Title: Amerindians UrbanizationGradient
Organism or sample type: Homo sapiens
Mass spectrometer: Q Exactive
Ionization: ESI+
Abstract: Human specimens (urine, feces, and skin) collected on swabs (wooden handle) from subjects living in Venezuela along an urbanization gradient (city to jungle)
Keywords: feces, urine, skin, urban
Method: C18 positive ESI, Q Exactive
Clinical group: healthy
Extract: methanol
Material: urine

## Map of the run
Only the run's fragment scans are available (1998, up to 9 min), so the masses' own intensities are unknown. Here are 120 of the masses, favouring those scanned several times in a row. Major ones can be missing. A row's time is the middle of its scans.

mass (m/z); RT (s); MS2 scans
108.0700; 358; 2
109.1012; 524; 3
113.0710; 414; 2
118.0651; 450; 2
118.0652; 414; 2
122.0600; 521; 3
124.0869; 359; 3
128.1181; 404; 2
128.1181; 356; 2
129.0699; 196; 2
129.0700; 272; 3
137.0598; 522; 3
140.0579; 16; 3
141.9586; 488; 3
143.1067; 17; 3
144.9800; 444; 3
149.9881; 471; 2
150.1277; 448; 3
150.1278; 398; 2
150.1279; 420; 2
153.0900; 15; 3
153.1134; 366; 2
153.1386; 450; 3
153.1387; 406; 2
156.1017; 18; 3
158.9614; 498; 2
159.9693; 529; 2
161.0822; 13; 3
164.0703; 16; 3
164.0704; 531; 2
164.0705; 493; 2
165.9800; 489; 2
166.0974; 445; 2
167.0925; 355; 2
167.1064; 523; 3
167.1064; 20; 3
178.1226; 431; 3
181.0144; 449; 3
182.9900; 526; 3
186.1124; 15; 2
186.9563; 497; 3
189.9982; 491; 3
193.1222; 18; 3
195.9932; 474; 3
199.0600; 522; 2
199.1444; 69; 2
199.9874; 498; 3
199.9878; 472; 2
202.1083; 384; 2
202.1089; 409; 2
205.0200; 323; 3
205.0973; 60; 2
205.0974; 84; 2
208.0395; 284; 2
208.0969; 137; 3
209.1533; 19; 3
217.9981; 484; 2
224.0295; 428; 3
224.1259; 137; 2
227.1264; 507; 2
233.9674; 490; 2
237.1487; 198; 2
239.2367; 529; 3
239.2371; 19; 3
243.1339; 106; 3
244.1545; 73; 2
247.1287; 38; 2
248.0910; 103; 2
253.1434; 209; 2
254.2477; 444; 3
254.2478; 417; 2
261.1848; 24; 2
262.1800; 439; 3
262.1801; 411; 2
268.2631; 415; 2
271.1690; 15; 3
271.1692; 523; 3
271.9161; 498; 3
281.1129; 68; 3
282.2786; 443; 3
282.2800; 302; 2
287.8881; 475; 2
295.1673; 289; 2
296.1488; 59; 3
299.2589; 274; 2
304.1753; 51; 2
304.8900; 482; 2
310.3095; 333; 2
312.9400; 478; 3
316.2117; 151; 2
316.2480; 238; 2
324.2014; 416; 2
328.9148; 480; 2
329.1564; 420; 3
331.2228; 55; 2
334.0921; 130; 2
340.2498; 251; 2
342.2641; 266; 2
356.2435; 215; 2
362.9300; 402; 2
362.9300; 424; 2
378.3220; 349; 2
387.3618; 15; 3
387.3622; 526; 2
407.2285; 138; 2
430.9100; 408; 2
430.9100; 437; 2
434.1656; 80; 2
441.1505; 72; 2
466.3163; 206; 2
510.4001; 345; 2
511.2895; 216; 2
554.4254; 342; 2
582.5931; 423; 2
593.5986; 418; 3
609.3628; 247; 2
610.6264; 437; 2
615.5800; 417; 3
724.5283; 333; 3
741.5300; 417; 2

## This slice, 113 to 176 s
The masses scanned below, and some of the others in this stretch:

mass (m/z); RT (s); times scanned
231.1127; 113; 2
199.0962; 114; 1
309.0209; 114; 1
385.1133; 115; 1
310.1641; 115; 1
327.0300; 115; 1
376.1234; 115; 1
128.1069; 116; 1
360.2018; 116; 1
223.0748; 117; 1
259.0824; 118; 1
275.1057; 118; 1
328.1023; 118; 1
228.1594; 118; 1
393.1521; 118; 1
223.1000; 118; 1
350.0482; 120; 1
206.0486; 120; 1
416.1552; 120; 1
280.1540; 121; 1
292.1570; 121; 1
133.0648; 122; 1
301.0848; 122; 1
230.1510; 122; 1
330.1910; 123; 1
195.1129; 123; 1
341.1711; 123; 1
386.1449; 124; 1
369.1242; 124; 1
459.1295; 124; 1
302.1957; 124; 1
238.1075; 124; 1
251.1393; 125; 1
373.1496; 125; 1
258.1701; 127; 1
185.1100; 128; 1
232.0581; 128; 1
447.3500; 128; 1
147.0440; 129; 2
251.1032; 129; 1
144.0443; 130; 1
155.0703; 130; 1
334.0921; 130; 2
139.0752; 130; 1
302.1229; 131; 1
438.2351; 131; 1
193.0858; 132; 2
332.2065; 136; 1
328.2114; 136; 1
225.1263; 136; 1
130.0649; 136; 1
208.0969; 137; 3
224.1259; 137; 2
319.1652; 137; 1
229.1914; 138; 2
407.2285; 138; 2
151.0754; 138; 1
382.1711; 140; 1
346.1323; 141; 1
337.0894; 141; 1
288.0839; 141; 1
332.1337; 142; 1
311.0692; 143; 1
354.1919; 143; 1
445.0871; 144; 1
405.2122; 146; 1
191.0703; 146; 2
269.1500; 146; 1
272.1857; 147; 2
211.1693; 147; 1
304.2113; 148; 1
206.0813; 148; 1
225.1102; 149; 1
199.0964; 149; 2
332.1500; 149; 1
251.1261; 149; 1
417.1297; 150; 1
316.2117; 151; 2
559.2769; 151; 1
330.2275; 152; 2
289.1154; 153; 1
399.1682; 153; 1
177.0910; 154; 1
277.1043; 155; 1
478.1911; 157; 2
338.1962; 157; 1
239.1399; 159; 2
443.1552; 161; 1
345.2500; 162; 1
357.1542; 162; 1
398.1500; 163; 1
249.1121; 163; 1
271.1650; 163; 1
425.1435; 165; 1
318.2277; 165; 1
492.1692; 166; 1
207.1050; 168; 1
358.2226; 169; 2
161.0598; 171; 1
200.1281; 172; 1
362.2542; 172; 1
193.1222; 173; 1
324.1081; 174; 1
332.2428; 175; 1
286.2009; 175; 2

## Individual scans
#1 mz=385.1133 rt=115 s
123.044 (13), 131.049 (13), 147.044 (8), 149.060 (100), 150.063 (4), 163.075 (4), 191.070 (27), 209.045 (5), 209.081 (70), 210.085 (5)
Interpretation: Composition C17H21O10+; not identified further.
Assigned peaks:
- 123.044 C7H7O2+
- 131.049 C9H7O+
- 147.044 C9H7O2+
- 149.060 C9H9O2+
- 163.075 C10H11O2+
- 191.070 C11H11O3+
- 209.045 C10H9O5+
- 209.081 C11H13O4+

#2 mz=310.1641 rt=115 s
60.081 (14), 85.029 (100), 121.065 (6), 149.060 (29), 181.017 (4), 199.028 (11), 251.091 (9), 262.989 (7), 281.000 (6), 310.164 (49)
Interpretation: Composition C16H24NO5+; not identified further.
Assigned peaks:
- 60.081 C3H10N+
- 85.029 C4H5O2+
- 121.065 C8H9O+
- 149.060 C9H9O2+
- 251.091 C13H15O5+ loss of C3H9N
- 310.164 C16H24NO5+ (precursor)

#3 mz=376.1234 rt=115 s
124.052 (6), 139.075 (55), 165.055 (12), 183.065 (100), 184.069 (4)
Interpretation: Ion C15H22NO10+, likely [M+NH4]+ of C15H18O10; structure open.
Assigned peaks:
- 139.075 C8H11O2+
- 165.055 C9H9O3+
- 183.065 C9H11O4+

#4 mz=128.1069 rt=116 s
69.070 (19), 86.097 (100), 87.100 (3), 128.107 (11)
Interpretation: Composition C7H14NO+; not identified further.
Assigned peaks:
- 69.070 C5H9+ loss of C2H5NO
- 86.097 C5H12N+ loss of C2H2O
- 128.107 C7H14NO+ (precursor)
Ranked candidates for C7H13NO [M+H]+:
- N-pent-4-enylacetamide, C=CCCCNC(C)=O: 0.16
- N-[(E)-pent-2-en-2-yl]acetamide, CCC=C(C)NC(C)=O: 0.03
- none of these: 0.81

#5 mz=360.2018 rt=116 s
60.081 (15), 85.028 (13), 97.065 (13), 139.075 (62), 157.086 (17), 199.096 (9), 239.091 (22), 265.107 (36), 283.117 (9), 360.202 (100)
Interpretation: Ion C17H30NO7+, likely [M+H]+ of C17H29NO7; structure open. Likely class: Fatty Acyls.
Assigned peaks:
- 60.081 C3H10N+
- 85.028 C4H5O2+
- 97.065 C6H9O+
- 139.075 C8H11O2+
- 157.086 C8H13O3+
- 199.096 C10H15O4+
- 265.107 C14H17O5+
- 283.117 C14H19O6+
- 360.202 C17H30NO7+ (precursor)

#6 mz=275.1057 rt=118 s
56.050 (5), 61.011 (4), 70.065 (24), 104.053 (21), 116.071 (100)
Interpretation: Ion C11H19N2O4S+, likely [M+H]+ of C11H18N2O4S; structure open. Likely class: Carboxylic acids and derivatives.
Assigned peaks:
- 56.050 C3H6N+
- 70.065 C4H8N+
- 104.053 C4H10NS+
- 116.071 C5H10NO2+
Ranked candidates for C11H18N2O4S [M+H]+:
- CSCCC(NC=O)C(=O)N1CCCC1C(=O)O (in silico): 0.23
- none of these: 0.77

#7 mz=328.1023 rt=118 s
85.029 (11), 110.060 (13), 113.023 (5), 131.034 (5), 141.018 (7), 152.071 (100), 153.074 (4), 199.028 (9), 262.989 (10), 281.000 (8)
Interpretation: [M+H]+ of C14H17NO8. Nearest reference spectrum Acetaminophen glucuronide, CC(=O)Nc1ccc(OC2OC(C(=O)O)C(O)C(O)C2O)cc1; the fit is partial, so an isomer is as likely. Class: Organic oxygen compounds / Organooxygen compounds.
Assigned peaks:
- 85.029 C4H5O2+
- 110.060 C6H8NO+
- 113.023 C5H5O3+
- 131.034 C5H7O4+
- 141.018 C6H5O4+
- 152.071 C8H10NO2+

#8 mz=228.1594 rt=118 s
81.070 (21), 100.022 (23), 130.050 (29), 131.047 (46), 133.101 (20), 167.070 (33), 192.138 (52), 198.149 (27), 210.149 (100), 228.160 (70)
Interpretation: Composition C12H22NO3+; not identified further.
Assigned peaks:
- 81.070 C6H9+
- 130.050 C5H8NO3+ loss of C7H14
- 133.101 C10H13+
- 192.138 C12H18NO+ loss of 2 H2O
- 198.149 C11H20NO2+ loss of CH2O
- 210.149 C12H20NO2+ loss of H2O
- 228.160 C12H22NO3+ (precursor)

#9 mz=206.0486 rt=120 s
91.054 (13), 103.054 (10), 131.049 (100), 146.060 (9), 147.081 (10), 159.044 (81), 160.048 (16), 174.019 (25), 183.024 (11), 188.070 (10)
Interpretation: By mass alone: 103.054 C8H7+, 91.054 C7H7+.

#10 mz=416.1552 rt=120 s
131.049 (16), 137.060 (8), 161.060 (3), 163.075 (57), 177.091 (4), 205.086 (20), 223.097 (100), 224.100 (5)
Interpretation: Ion C18H26NO10+, likely [M+NH4]+ of C18H22O10; structure open. Likely class: Organooxygen compounds.
Assigned peaks:
- 131.049 C9H7O+
- 137.060 C8H9O2+
- 163.075 C10H11O2+
- 205.086 C12H13O3+
- 223.097 C12H15O4+
Ranked candidates for C18H22O10 [M+NH4]+:
- COc1cc(CC2CCC(=O)O2)ccc1OC1OC(C(=O)O)C(O)C(O)C1O: 0.25
- COc1ccc(CC2CCC(=O)O2)cc1OC1OC(C(=O)O)C(O)C(O)C1O: 0.07
- none of these: 0.68

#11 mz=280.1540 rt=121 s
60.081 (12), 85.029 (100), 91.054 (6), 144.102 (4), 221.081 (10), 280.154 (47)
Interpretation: Putatively Phenylacetyl-carnitine (C15H22NO4, [M]+): C[N+](C)(C)CC(CC(=O)O)OC(=O)Cc1ccccc1.
Assigned peaks:
- 60.081 C3H10N+ protonated trimethylamine
- 85.029 C4H5O2+ acylcarnitine marker
- 91.054 C7H7+ benzyl/tropylium
- 144.102 C7H14NO2+
- 221.081 C12H13O4+ from *CC(CC(=O)O)OC(=O)Cc1ccccc1
- 280.154 C15H22NO4+ (precursor)

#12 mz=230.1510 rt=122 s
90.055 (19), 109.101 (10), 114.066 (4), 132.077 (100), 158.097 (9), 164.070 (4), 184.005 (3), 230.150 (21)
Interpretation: Ion C10H20N3O3+, likely [M+H]+ of C10H19N3O3; structure open.
Assigned peaks:
- 90.055 C3H8NO2+
- 109.101 C8H13+
- 114.066 C4H8N3O+
- 132.077 C4H10N3O2+ loss of C6H10O
- 230.150 C10H20N3O3+ (precursor)

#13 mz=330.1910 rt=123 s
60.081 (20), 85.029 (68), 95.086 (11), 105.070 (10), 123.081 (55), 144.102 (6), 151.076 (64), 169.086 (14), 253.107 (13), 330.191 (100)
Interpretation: Level 3: CAR 9:2;O2 | C16H27NO6 | [M+H]+.
Assigned peaks:
- 60.081 C3H10N+
- 85.029 C4H5O2+
- 95.086 C7H11+
- 105.070 C8H9+
- 123.081 C8H11O+
- 144.102 C7H14NO2+
- 151.076 C9H11O2+
- 169.086 C9H13O3+
- 253.107 C13H17O5+
- 330.191 C16H28NO6+ (precursor)

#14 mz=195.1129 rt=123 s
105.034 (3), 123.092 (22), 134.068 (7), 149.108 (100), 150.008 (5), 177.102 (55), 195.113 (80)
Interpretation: Composition C10H15N2O2+; not identified further.
Assigned peaks:
- 123.092 C7H11N2+ loss of C3H4O2
- 149.108 C9H13N2+ loss of CH2O2
- 177.102 C10H13N2O+ loss of H2O
- 195.113 C10H15N2O2+ (precursor)
Ranked candidates for C10H14N2O2 [M+H]+:
- 3-ethyl-4-(1H-imidazol-5-ylmethyl)oxolan-2-one, CCC1C(=O)OCC1Cc1cnc[nH]1: 0.11
- Laccarin, CC(O)=C1C(O)=NC2C1=NCCC2C: 0.07
- 3-(4,5,6,7-tetrahydro-1H-benzimidazol-2-yl)propanoic acid, O=C(O)CCc1nc2c([nH]1)CCCC2: 0.04
- none of these: 0.78

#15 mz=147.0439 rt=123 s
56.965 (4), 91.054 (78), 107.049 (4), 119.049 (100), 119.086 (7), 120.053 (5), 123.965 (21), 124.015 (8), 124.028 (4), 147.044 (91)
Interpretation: Composition C9H7O2+; not identified further.
Assigned peaks:
- 91.054 C7H7+ loss of C2O2
- 119.049 C8H7O+ loss of CO
- 147.044 C9H7O2+ (precursor)

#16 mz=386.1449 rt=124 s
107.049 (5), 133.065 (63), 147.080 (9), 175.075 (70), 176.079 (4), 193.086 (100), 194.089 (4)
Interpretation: Ion C17H24NO9+, likely [M+NH4]+ of C17H20O9; structure open.
Assigned peaks:
- 107.049 C7H7O+
- 133.065 C9H9O+
- 147.080 C10H11O+
- 175.075 C11H11O2+
- 193.086 C11H13O3+

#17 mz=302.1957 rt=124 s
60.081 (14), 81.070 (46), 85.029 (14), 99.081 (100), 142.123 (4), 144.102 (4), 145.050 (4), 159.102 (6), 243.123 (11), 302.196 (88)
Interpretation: Ion C15H28NO5+, likely [M+H]+ of C15H27NO5; structure open.
Assigned peaks:
- 60.081 C3H10N+
- 81.070 C6H9+
- 85.029 C4H5O2+
- 99.081 C6H11O+
- 142.123 C8H16NO+
- 159.102 C8H15O3+
- 243.123 C12H19O5+ loss of C3H9N
- 302.196 C15H28NO5+ (precursor)
Ranked candidates for C15H27NO5 [M+H]+:
- CC1CCCC(CC(=O)OC(CC(=O)[O-])C[N+](C)(C)C)O1 (in silico): 0.12
- CCC1CCC(CC(=O)OC(CC(=O)[O-])C[N+](C)(C)C)O1 (in silico): 0.03
- none of these: 0.85

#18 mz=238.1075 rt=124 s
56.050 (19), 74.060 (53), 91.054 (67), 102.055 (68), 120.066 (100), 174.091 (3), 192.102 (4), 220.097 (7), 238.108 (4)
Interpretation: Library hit: CC(O)C(NC(=O)Cc1ccccc1)C(=O)O; C12H15NO4; [M+H]+.
Assigned peaks:
- 56.050 C3H6N+
- 74.060 C3H8NO+
- 91.054 C7H7+ benzyl/tropylium
- 102.055 C4H8NO2+
- 120.066 C4H10NO3+ from *NC(C(=O)O)C(C)O
- 174.091 C11H12NO+ loss of CH2O2 + H2O
- 192.102 C11H14NO2+ loss of CH2O2
- 220.097 C12H14NO3+ loss of H2O
- 238.108 C12H16NO4+ (precursor)

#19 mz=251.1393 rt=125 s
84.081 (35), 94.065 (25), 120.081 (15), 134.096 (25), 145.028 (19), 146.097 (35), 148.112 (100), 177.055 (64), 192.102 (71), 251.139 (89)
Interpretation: Composition C13H19N2O3+; not identified further.
Assigned peaks:
- 84.081 C5H10N+
- 94.065 C6H8N+
- 120.081 C8H10N+
- 134.096 C9H12N+
- 146.097 C10H12N+
- 148.112 C10H14N+
- 177.055 C10H9O3+ loss of C3H10N2
- 192.102 C11H14NO2+ loss of C2H5NO
- 251.139 C13H19N2O3+ (precursor)

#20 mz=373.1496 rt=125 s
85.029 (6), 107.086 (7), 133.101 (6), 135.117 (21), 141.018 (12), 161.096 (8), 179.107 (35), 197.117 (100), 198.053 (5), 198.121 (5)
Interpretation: Ion C17H25O9+, likely [M+H]+ of C17H24O9; structure open.
Assigned peaks:
- 85.029 C4H5O2+
- 107.086 C8H11+
- 133.101 C10H13+
- 135.117 C10H15+
- 141.018 C6H5O4+
- 161.096 C11H13O+
- 179.107 C11H15O2+
- 197.117 C11H17O3+
Ranked candidates for C17H24O9 [M+H]+:
- CC1(C)CC(OC2OC(C(=O)O)C(O)C(O)C2O)CC2(C)OC(=O)C=C12 (in silico): 0.18
- none of these: 0.82

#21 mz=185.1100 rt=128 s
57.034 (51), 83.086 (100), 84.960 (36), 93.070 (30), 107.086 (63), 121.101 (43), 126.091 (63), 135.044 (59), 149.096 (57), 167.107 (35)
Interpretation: By mass alone: 121.101 C9H13+, 107.086 C8H11+, 93.070 C7H9+, 83.086 C6H11+.

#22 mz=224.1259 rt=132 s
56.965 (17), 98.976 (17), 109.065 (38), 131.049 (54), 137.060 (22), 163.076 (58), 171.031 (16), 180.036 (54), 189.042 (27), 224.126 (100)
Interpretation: Tentative composition C10H19NNaO3+. Another ion of the same compound would help confirm this. Some main peaks are unassigned, so the spectrum may be mixed.

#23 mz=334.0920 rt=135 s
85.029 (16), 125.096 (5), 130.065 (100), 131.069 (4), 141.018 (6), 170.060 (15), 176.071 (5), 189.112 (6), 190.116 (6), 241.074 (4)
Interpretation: Tentative composition C16H16NO7+.
Assigned peaks:
- 85.029 C4H5O2+
- 130.065 C9H8N+
- 141.018 C6H5O4+
- 170.060 C11H8NO+
- 176.071 C10H10NO2+

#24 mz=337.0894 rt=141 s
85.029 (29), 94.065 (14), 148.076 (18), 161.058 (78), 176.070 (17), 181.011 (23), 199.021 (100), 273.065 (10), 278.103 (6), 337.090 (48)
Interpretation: Ion C14H18NaO8+, likely [M+Na]+ of C14H18O8; structure open. Likely class: Organooxygen compounds.
Assigned peaks:
- 85.029 C4H5O2+
- 161.058 C8H10NaO2+
- 181.011 C6H6NaO5+
- 199.021 C6H8NaO6+
- 337.090 C14H18NaO8+ (precursor)

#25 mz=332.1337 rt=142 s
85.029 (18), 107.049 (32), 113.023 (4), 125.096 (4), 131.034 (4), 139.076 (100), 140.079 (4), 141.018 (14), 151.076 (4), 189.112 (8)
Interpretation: Elutes with scan 24, and together they fit one molecule, C14H18O8, as [M+Na]+ there and [M+NH4]+ here. So this ion is probably C14H22NO8+.
Assigned peaks:
- 85.029 C4H5O2+
- 107.049 C7H7O+
- 113.023 C5H5O3+
- 125.096 C8H13O+
- 131.034 C5H7O4+
- 139.076 C8H11O2+
- 141.018 C6H5O4+
- 151.076 C9H11O2+
- 189.112 C9H17O4+

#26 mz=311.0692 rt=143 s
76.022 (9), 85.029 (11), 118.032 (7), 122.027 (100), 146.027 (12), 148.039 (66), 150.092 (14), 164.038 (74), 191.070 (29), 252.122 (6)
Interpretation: Ion C13H15N2O5S+, likely [M+H]+ of C13H14N2O5S; structure open. Likely class: Carboxylic acids and derivatives.
Assigned peaks:
- 76.022 C2H6NS+
- 85.029 C4H5O2+
- 118.032 C4H8NOS+
- 122.027 C3H8NO2S+
- 146.027 C5H8NO2S+
- 148.039 C8H6NO2+
- 150.092 C9H12NO+
- 164.038 C5H10NO3S+
- 191.070 C11H11O3+

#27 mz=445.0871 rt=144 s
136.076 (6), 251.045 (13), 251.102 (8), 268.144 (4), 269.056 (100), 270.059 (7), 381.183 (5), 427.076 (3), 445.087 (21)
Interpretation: Precursor loses C6H8O6 to 269.056. Ranked ion formulas (unconfirmed): C20H17N2O10+, score 0.80; C19H22N2NaO5S2+, score 0.10. Under C20H17N2O10+: peaks explained: 269.056 C14H9N2O4+, 136.076 C8H10NO+.

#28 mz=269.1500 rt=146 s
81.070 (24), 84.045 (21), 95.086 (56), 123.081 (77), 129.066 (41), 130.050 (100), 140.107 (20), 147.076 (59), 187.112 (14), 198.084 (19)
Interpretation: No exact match. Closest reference: FA 9:2 amide of glutamine ([M+H]+ 283.1652), shifted by -14.0157 (-CH2). (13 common, 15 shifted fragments) So [M+H]+ of C13H20N2O4. Likely change: one CH2 fewer (demethylated form or lower homolog). The scaffold is a hypothesis.
Assigned peaks:
- 81.070 C6H9+
- 84.045 C4H6NO+
- 95.086 C7H11+
- 123.081 C8H11O+
- 129.066 C5H9N2O2+
- 130.050 C5H8NO3+
- 140.107 C8H14NO+
- 147.076 C5H11N2O3+

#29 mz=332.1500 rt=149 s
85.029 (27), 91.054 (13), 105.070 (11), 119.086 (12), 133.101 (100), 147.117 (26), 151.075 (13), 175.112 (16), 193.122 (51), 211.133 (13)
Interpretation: The ion is best explained as C18H22NO5+.
Assigned peaks:
- 85.029 C4H5O2+
- 91.054 C7H7+
- 105.070 C8H9+
- 119.086 C9H11+
- 133.101 C10H13+
- 147.117 C11H15+
- 151.075 C9H11O2+
- 175.112 C12H15O+
- 193.122 C12H17O2+
- 211.133 C12H19O3+

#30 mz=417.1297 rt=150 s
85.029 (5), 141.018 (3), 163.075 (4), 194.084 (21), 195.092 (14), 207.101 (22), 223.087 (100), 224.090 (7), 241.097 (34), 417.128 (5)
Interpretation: Tentative composition C15H26N2NaO8S+. Another ion of the same compound would help confirm this.
Assigned peaks:
- 85.029 C4H5O2+
- 163.075 C10H11O2+
- 195.092 C13H11N2+
- 207.101 C12H15O3+
- 417.128 C15H26N2NaO8S+ (precursor)

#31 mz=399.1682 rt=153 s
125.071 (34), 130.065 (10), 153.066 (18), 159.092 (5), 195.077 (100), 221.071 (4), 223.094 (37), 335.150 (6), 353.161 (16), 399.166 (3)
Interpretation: Ion C20H23N4O5+, likely [M+H]+ of C20H22N4O5; structure open. Likely class: Carboxylic acids and derivatives.
Assigned peaks:
- 125.071 C6H9N2O+
- 130.065 C9H8N+
- 153.066 C7H9N2O2+
- 159.092 C10H11N2+
- 195.077 C9H11N2O3+
- 223.094 C10H13N3O3+•
- 335.150 C19H19N4O2+ loss of CH2O2 + H2O
- 353.161 C19H21N4O3+ loss of CH2O2
- 399.166 C20H23N4O5+ (precursor)
Ranked candidates for C20H22N4O5 [M+H]+:
- O=C(CC1NC(=O)C2CCCN2C1=O)NC(Cc1c[nH]c2ccccc12)C(=O)O (in silico): 0.21
- none of these: 0.79

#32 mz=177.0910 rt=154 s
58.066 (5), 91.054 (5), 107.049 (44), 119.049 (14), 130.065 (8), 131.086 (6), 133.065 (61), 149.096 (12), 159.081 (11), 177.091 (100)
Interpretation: Composition C11H13O2+; not identified further.
Assigned peaks:
- 91.054 C7H7+ loss of C4H6O2
- 107.049 C7H7O+ loss of C4H6O
- 119.049 C8H7O+ loss of C3H6O
- 131.086 C10H11+ loss of CH2O2
- 133.065 C9H9O+ loss of C2H4O
- 149.096 C10H13O+ loss of CO
- 159.081 C11H11O+ loss of H2O
- 177.091 C11H13O2+ (precursor)

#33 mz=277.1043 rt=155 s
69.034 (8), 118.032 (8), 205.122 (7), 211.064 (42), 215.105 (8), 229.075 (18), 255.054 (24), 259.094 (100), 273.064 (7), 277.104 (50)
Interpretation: Tentative composition C13H18NaO5+.
Assigned peaks:
- 69.034 C4H5O+
- 215.105 C12H16NaO2+ loss of CH2O3
- 259.094 C13H16NaO4+ loss of H2O
- 277.104 C13H18NaO5+ (precursor)

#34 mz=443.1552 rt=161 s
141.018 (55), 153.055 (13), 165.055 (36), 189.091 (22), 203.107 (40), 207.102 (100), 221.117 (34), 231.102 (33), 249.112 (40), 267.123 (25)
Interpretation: Composition C20H27O11+; not identified further.
Assigned peaks:
- 141.018 C6H5O4+
- 153.055 C8H9O3+
- 165.055 C9H9O3+
- 189.091 C12H13O2+
- 203.107 C13H15O2+
- 207.102 C12H15O3+
- 221.117 C13H17O3+
- 231.102 C14H15O3+
- 249.112 C14H17O4+
- 267.123 C14H19O5+

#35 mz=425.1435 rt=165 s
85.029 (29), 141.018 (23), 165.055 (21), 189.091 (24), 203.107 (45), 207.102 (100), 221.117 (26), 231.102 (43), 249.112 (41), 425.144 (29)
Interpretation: Composition C20H25O10+; not identified further.
Assigned peaks:
- 85.029 C4H5O2+
- 141.018 C6H5O4+
- 165.055 C9H9O3+
- 189.091 C12H13O2+
- 203.107 C13H15O2+
- 207.102 C12H15O3+
- 221.117 C13H17O3+
- 231.102 C14H15O3+
- 249.112 C14H17O4+
- 425.144 C20H25O10+ (precursor)

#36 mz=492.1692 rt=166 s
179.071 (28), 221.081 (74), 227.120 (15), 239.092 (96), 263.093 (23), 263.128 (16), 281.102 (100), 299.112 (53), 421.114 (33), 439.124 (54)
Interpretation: Ion C20H30NO13+, likely [M+NH4]+ of C20H26O13; structure open.
Assigned peaks:
- 179.071 C10H11O3+
- 221.081 C12H13O4+
- 239.092 C12H15O5+
- 263.093 C14H15O5+
- 263.128 C15H19O4+
- 281.102 C14H17O6+
- 299.112 C14H19O7+
- 421.114 C20H21O10+
- 439.124 C20H23O11+ loss of 2 H2O + NH3

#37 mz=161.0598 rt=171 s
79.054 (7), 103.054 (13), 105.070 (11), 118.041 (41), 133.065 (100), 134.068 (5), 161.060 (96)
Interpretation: Level 2: 4-Methoxycinnamic acid | C10H10O3 | [M+H-H2O]+ | COc1ccc(C=CC(=O)O)cc1. (Cinnamic acids and derivatives).
Assigned peaks:
- 79.054 C6H7+ loss of C4H2O2
- 103.054 C8H7+ loss of C2H2O2
- 105.070 C8H9+ loss of C2O2
- 118.041 C8H6O+•
- 133.065 C9H9O+ loss of CO
- 161.060 C10H9O2+ (precursor)

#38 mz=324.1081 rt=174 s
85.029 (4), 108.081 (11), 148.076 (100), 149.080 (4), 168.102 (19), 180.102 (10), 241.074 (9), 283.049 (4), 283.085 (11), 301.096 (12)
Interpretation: Ion C15H18NO7+, likely [M+H]+ of C15H17NO7; structure open.
Assigned peaks:
- 85.029 C4H5O2+
- 108.081 C7H10N+
- 148.076 C9H10NO+
- 168.102 C9H14NO2+
- 180.102 C10H14NO2+

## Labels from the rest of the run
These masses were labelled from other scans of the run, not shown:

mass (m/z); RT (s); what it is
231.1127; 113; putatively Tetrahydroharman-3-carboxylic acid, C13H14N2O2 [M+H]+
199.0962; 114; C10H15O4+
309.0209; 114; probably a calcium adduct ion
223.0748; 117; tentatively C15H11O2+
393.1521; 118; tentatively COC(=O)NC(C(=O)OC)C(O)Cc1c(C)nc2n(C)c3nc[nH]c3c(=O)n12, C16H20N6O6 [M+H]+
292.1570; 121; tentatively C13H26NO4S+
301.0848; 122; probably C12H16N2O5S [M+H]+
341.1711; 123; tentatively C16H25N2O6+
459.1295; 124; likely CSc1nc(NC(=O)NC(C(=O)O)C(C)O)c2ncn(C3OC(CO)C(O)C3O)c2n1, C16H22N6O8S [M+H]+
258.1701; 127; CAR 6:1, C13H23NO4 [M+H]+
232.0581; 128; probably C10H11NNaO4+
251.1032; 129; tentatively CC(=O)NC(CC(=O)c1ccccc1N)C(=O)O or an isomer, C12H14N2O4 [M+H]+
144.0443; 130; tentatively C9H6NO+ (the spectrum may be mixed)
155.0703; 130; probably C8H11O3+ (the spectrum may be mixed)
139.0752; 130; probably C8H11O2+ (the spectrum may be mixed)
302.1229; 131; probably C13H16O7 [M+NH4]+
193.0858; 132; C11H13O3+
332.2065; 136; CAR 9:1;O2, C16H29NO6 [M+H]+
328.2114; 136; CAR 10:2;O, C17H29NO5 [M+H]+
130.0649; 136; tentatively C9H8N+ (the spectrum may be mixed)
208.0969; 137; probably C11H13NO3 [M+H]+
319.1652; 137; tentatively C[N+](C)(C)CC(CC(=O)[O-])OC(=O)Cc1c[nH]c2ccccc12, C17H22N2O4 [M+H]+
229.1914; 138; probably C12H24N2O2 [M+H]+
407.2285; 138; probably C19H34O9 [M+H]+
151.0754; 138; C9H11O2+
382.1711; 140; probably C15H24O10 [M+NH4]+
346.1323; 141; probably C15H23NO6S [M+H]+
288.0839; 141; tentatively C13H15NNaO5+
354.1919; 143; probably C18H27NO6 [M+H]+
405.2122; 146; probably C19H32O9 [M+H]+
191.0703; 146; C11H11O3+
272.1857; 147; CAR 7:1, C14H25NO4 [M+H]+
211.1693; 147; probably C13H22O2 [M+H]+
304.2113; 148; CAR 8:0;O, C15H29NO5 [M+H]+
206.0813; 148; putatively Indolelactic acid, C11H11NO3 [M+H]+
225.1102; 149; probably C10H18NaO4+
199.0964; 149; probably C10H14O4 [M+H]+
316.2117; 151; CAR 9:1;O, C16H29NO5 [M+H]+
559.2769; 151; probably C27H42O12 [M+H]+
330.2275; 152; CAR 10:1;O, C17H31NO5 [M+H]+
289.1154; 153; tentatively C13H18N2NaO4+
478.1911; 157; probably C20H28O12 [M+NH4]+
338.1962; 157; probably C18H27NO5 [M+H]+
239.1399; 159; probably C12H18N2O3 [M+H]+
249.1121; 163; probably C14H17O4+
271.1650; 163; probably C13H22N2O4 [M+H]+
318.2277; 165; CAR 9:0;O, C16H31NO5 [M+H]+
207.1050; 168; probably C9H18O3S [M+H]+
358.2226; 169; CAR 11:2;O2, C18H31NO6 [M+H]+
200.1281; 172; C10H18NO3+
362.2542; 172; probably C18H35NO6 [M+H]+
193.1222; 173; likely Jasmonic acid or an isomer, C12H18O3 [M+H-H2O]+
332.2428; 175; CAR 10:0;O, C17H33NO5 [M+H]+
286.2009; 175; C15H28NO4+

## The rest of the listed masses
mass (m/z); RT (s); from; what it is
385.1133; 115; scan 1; C17H21O10+
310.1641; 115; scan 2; C16H24NO5+
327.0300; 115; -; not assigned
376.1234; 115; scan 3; probably C15H18O10 [M+NH4]+
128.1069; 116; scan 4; C7H14NO+
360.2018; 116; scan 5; probably C17H29NO7 [M+H]+
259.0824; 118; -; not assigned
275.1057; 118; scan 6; probably C11H18N2O4S [M+H]+
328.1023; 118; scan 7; tentatively Acetaminophen glucuronide or an isomer, C14H17NO8 [M+H]+
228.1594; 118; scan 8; C12H22NO3+
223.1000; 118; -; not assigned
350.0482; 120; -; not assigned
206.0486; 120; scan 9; not assigned
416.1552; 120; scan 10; probably C18H22O10 [M+NH4]+
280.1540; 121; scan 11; putatively Phenylacetyl-carnitine, C15H22NO4 [M]+
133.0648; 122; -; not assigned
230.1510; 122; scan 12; probably C10H19N3O3 [M+H]+
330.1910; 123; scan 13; CAR 9:2;O2, C16H27NO6 [M+H]+
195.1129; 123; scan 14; C10H15N2O2+
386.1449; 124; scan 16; probably C17H20O9 [M+NH4]+
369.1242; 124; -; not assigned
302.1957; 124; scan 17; probably C15H27NO5 [M+H]+
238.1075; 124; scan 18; putatively CC(O)C(NC(=O)Cc1ccccc1)C(=O)O, C12H15NO4 [M+H]+
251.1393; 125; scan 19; C13H19N2O3+
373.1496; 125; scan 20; probably C17H24O9 [M+H]+
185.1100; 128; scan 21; not assigned
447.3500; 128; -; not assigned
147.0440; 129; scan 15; C9H7O2+
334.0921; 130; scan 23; tentatively C16H16NO7+
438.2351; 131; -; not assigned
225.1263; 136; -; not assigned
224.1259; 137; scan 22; tentatively C10H19NNaO3+ (the spectrum may be mixed)
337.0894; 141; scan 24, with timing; probably [M+Na]+ of the molecule that gives 332.1337 (C14H18O8)
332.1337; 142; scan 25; probably C14H18O8 [M+NH4]+
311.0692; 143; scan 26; probably C13H14N2O5S [M+H]+
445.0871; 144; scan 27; not assigned
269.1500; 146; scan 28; probably C13H20N2O4 [M+H]+
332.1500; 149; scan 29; C18H22NO5+
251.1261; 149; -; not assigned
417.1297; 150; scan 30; tentatively C15H26N2NaO8S+
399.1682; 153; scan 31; probably C20H22N4O5 [M+H]+
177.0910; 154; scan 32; C11H13O2+
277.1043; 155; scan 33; tentatively C13H18NaO5+
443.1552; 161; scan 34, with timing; probably [M+H-H2O]+ of the molecule that gives 478.1911 (C20H28O12)
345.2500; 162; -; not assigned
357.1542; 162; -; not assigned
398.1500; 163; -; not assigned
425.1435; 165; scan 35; C20H25O10+
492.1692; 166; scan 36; probably C20H26O13 [M+NH4]+
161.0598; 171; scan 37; putatively 4-Methoxycinnamic acid, C10H10O3 [M+H-H2O]+
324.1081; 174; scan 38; probably C15H17NO7 [M+H]+

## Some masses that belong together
- At 142 s, 2 masses probably come from one molecule, C14H18O8: 332.1337 [M+NH4]+ and 337.0894 [M+Na]+.
- At 157 s, 2 masses probably come from one molecule, C20H28O12: 478.1911 [M+NH4]+ and 443.1552 [M+H-H2O]+.